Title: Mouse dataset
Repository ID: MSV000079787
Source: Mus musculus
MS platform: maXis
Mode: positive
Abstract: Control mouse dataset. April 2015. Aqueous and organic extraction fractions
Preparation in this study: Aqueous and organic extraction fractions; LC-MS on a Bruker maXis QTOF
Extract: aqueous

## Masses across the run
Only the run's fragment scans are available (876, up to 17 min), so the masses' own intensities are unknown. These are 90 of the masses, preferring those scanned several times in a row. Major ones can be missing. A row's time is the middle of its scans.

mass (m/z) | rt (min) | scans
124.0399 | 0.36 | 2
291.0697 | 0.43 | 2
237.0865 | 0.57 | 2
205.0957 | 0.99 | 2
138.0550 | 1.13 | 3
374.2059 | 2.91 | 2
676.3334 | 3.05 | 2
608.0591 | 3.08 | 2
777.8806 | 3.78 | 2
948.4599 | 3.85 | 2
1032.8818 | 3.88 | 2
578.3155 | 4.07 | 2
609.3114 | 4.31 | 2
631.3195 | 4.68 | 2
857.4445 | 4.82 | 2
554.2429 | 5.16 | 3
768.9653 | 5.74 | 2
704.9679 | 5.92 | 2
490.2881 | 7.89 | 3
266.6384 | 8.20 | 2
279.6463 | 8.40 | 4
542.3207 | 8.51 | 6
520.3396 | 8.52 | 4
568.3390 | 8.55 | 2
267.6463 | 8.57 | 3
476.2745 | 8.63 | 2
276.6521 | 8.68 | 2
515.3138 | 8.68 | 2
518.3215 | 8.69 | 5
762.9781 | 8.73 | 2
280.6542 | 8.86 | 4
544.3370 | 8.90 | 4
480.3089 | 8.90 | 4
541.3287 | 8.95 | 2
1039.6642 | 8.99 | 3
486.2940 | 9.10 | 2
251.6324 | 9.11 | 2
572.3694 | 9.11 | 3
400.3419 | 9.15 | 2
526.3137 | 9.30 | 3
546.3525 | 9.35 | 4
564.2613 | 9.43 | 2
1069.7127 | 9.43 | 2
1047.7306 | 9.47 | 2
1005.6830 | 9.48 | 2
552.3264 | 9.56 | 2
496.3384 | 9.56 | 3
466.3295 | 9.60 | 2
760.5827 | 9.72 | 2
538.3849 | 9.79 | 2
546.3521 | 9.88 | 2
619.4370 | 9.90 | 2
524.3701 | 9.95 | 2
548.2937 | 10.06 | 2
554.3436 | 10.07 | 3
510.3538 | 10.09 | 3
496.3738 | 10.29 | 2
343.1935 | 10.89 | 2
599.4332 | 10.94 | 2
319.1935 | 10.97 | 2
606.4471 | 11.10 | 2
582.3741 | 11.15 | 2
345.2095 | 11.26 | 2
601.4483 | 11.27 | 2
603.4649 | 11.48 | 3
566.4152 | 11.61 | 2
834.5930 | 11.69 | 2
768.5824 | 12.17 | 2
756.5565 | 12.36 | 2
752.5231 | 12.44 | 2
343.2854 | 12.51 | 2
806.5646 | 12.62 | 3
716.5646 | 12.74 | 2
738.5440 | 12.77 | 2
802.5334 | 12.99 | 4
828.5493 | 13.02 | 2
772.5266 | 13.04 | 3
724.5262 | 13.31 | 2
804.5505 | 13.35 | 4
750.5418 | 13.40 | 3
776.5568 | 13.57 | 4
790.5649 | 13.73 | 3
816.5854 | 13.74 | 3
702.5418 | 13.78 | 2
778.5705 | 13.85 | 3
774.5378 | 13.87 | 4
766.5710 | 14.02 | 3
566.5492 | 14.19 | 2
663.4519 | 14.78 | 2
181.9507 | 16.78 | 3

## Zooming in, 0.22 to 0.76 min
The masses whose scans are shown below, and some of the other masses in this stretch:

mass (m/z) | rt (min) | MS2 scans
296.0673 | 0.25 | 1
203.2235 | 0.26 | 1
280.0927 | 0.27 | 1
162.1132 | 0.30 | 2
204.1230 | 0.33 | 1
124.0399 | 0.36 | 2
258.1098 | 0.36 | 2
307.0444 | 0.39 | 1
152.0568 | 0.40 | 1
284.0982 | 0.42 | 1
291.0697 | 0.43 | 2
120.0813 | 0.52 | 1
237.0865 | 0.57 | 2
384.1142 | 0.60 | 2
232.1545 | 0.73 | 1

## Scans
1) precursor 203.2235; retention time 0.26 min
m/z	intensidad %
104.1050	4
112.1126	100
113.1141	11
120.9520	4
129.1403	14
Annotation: Ion formula probably C10H27N4+. Much of the strong signal is not assigned to this ion.

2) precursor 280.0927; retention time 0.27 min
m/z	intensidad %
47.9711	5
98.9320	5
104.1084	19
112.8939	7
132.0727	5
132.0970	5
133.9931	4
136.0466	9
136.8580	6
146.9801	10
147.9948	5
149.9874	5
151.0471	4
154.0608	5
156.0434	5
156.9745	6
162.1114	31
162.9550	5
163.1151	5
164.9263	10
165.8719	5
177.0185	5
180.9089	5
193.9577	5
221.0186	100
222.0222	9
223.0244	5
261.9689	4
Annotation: Tentatively Glycero-3-phosphocholine, C[N+](C)(C)CCOP(=O)([O-])OCC(O)CO or a related isomer (C8H20NO6P, [M+Na]+). Confidence 0.58.
Peaks:
- 162.1114 C7H16NO3+
- 221.0186 C5H11NaO6P+ loss of C3H9N
Chance of each structure for C8H20NO6P [M+Na]+:
- Glycero-3-phosphocholine, C[N+](C)(C)CCOP(=O)([O-])OCC(O)CO (38%)
- none of these (62%)

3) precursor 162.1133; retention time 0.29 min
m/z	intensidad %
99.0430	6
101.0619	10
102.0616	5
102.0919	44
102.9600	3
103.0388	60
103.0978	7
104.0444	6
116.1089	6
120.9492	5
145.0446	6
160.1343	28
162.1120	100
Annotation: The ion is C7H16NO3+. A better scan would help confirm this. Confidence 0.95.
Peaks:
- 99.0430 C5H7O2+
- 102.0919 C5H12NO+ loss of C2H4O2
- 103.0388 C4H7O3+ loss of C3H9N
- 162.1120 precursor

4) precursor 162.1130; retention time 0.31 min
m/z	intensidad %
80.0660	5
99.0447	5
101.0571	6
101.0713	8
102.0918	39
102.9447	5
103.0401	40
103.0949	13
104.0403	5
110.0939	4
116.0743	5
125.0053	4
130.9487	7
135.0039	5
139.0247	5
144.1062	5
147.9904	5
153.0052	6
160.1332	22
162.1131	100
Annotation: The ion is C7H16NO3+. A better scan would help confirm this.

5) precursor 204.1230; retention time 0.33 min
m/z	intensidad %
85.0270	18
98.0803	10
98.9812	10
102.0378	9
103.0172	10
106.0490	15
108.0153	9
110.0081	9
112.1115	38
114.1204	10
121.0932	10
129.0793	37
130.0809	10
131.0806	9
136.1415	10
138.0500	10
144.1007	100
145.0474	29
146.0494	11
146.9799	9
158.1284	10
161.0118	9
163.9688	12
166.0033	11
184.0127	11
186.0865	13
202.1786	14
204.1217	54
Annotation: Ion formula probably C9H18NO4+.

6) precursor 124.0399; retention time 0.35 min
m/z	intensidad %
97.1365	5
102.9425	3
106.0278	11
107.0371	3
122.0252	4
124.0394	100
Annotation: Ion formula probably C6H6NO2+. Confidence 0.51.
Peaks:
- 106.0278 C6H4NO+ loss of H2O
- 107.0371 C6H5NO+•
- 124.0394 precursor
Chance of each structure for C6H5NO2 [M+H]+:
- 4-nitrosophenol, O=Nc1ccc(O)cc1 (26%)
- none of these (74%)

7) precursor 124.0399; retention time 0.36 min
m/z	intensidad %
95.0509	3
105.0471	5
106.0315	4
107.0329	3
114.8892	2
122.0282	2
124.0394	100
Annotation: Ion formula probably C6H6NO2+. A better scan would help confirm this.

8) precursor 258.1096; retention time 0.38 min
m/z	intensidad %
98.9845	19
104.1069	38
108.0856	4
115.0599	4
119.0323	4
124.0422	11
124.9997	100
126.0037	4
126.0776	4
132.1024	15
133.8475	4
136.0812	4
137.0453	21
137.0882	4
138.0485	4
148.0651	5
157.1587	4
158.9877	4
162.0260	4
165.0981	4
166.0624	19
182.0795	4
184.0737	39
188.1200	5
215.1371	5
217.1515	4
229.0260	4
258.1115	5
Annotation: Ion formula probably C8H21NO6P+. Confidence 0.83.
Peaks:
- 98.9845 H4O4P+
- 104.1069 C5H14NO+
- 124.9997 C2H6O4P+
- 132.1024 C6H14NO2+
- 166.0624 C5H13NO3P+ loss of C3H8O3
- 184.0737 C5H15NO4P+ loss of C3H6O2
- 258.1115 precursor

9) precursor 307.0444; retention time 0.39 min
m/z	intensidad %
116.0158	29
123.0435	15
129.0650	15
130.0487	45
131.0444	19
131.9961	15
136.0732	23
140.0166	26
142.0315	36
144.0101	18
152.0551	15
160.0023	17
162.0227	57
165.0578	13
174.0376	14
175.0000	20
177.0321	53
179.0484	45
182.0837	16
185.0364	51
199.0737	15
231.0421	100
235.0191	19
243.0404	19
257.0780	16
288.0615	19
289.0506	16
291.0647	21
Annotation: Small ions: 129.0650 C5H9N2O2+.

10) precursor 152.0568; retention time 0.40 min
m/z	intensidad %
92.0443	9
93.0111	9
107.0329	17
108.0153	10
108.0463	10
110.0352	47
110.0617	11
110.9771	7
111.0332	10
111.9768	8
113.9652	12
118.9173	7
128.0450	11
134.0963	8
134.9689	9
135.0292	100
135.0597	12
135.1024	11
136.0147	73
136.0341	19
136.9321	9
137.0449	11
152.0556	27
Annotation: The ion is C5H6N5O+. May be an in-source fragment. Much of the strong signal is not assigned to this ion.

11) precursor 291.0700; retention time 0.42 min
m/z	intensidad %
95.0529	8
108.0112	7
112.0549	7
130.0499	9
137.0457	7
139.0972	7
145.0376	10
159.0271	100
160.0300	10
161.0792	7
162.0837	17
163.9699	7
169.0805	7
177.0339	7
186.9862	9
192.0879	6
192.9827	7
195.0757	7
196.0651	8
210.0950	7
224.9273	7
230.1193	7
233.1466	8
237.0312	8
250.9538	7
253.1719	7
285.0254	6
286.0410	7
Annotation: Tentatively Inosine, O=c1nc[nH]c2c1ncn2C1OC(CO)C(O)C1O or a related isomer (C10H12N4O5, [M+Na]+). Another ion of the same compound would help confirm this. Confidence 0.62.
Peaks:
- 130.0499 C5H8NO3+
- 137.0457 C5H5N4O+
- 139.0972 C6H11N4+
- 145.0376 C6H6N2NaO+
- 159.0271 C5H4N4NaO+
- 161.0792 C6H10N4Na+
- 195.0757 C9H11N2O3+ loss of CHN2NaO2

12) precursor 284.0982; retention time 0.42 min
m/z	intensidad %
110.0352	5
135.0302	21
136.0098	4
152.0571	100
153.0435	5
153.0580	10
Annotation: C10H14N5O5+; most likely C10H13N5O5 as [M+H]+. No structure assigned. Confidence 0.95. Likely class: Purine nucleosides.
Peaks:
- 110.0352 C4H4N3O+
- 135.0302 C5H3N4O+
- 152.0571 C5H6N5O+
Chance of each structure for C10H13N5O5 [M+H]+:
- Guanosine, Nc1nc2c(ncn2C2OC(CO)C(O)C2O)c(=O)[nH]1 (41%)
- none of these (59%)

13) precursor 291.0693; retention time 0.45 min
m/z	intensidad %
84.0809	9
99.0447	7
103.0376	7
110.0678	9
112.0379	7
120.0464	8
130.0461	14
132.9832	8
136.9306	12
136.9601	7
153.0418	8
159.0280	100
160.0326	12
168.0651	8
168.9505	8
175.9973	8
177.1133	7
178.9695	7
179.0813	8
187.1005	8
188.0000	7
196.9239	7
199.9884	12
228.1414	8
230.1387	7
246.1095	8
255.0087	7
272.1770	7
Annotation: Ion formula probably C10H12N4NaO5+. Confidence 0.66.
Peaks:
- 84.0809 C5H10N+
- 99.0447 C5H7O2+
- 153.0418 C8H6N2Na+
- 159.0280 C5H4N4NaO+
- 168.0651 C8H10NO3+
- 178.9695 C4N2NaO5+
- 179.0813 C9H11N2O2+
Chance of each structure for C10H12N4O5 [M+Na]+:
- Inosine, O=c1nc[nH]c2c1ncn2C1OC(CO)C(O)C1O (28%)
- none of these (72%)

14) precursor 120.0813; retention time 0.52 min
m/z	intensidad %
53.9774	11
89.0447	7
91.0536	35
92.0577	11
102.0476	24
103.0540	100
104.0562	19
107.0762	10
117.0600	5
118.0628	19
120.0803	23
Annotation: Ion formula probably C8H10N+. A better scan would help confirm this. Confidence 0.87.
Peaks:
- 91.0536 C7H7+ loss of CH3N
- 103.0540 C8H7+ loss of NH3
- 120.0803 precursor

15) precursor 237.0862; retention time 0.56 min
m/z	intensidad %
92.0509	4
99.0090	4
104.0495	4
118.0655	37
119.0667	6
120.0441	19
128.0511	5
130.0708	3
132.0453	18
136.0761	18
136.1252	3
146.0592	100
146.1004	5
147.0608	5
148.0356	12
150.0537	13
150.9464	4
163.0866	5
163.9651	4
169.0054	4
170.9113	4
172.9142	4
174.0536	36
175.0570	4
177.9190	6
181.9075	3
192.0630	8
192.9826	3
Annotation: Best structure, with high confidence: Formylkynurenine, NC(CC(=O)c1ccccc1NC=O)C(=O)O (C11H12N2O4, [M+H]+). Confidence 0.94. Likely class: Organooxygen compounds.
Peaks:
- 118.0655 C8H8N+
- 120.0441 C7H6NO+ from *c1ccccc1NC=O
- 136.0761 C8H10NO+
- 146.0592 C9H8NO+ loss of C2H5NO3
- 163.0866 C9H11N2O+ loss of C2H2O3
- 174.0536 C10H8NO2+ loss of CH5NO2
Chance of each structure for C11H12N2O4 [M+H]+:
- Formylkynurenine, NC(CC(=O)c1ccccc1NC=O)C(=O)O (94%)
- none of these (6%)

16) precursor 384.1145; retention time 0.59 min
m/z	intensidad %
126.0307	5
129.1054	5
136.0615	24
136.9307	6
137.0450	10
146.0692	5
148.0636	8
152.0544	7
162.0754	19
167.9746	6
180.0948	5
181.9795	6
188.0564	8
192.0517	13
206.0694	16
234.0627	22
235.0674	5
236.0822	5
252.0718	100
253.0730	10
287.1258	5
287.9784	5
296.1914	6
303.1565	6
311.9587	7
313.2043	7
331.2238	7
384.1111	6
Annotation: [M+H]+ of C14H17N5O8, probably S-N6-succinyladenosine, O=C(O)CC(Nc1ncnc2c1ncn2C1OC(CO)C(O)C1O)C(=O)O. Confidence 0.82. Likely class: Purine nucleosides.
Peaks:
- 136.0615 C5H6N5+ protonated adenine
- 152.0544 C4H10NO5+
- 162.0754 C6H12NO4+
- 188.0564 C8H6N5O+
- 192.0517 C7H6N5O2+
- 206.0694 C10H10N2O3+•
- 234.0627 C9H8N5O3+
- 252.0718 C9H10N5O4+ from *n1cnc2c(NC(CC(=O)O)C(=O)O)ncnc21
- 384.1111 precursor
Chance of each structure for C14H17N5O8 [M+H]+:
- S-N6-succinyladenosine, O=C(O)CC(Nc1ncnc2c1ncn2C1OC(CO)C(O)C1O)C(=O)O (82%)
- none of these (18%)

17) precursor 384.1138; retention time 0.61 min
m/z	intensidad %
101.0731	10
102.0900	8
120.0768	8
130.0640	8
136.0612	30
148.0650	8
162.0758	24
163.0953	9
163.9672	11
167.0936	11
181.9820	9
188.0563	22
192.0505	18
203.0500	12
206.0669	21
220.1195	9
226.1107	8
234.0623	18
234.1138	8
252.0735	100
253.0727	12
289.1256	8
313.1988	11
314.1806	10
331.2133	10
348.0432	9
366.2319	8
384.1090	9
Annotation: [M+H]+ of C14H17N5O8, probably S-N6-succinyladenosine, O=C(O)CC(Nc1ncnc2c1ncn2C1OC(CO)C(O)C1O)C(=O)O. Confidence 0.82.
Peaks:
- 120.0768 C3H10N3O2+
- 130.0640 C9H8N+
- 162.0758 C6H12NO4+
- 188.0563 C8H6N5O+
- 203.0500 C3H11N2O8+
- 220.1195 C10H14N5O+
- 234.0623 C9H8N5O3+
- 253.0727 C13H9N4O2+
Chance of each structure for C14H17N5O8 [M+H]+:
- S-N6-succinyladenosine, O=C(O)CC(Nc1ncnc2c1ncn2C1OC(CO)C(O)C1O)C(=O)O (82%)
- none of these (18%)

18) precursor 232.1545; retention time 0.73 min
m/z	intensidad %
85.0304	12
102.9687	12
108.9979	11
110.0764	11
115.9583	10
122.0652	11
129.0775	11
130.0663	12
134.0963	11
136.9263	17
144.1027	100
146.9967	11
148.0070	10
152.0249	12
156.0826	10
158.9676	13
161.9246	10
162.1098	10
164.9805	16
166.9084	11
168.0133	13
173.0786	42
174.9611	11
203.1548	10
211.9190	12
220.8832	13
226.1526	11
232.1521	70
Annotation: Small ions: 144.1027 C7H14NO2+.

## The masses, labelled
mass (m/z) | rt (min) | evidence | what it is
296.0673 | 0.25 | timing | probably [M+K]+ of the molecule that gives 280.0927 (tentatively Glycero-3-phosphocholine or an isomer)
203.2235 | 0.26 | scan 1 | tentatively C10H27N4+ (the spectrum may be mixed)
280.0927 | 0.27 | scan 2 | tentatively Glycero-3-phosphocholine or an isomer, C8H20NO6P [M+Na]+
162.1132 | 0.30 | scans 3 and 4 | probably C7H16NO3+
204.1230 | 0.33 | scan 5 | tentatively C9H18NO4+
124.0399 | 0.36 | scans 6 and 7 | tentatively C6H6NO2+
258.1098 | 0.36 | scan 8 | tentatively C8H21NO6P+
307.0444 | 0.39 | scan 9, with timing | probably [M+K]+ of the molecule that gives 291.0697 (tentatively Inosine or an isomer)
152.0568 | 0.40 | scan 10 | probably C5H6N5O+ (the spectrum may be mixed)
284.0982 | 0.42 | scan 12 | probably C10H13N5O5 [M+H]+
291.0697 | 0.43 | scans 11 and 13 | tentatively Inosine or an isomer, C10H12N4O5 [M+Na]+
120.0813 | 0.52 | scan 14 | tentatively C8H10N+
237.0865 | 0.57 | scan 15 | Formylkynurenine, C11H12N2O4 [M+H]+
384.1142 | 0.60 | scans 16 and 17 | likely S-N6-succinyladenosine, C14H17N5O8 [M+H]+
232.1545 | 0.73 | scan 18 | unlabelled

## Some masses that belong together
- At 0.27 min, 2 masses probably come from one molecule, tentatively Glycero-3-phosphocholine or an isomer (C8H20NO6P): 280.0927 [M+Na]+ and 296.0673 [M+K]+.
- At 0.43 min, 2 masses probably come from one molecule, tentatively Inosine or an isomer (C10H12N4O5): 291.0697 [M+Na]+ and 307.0444 [M+K]+.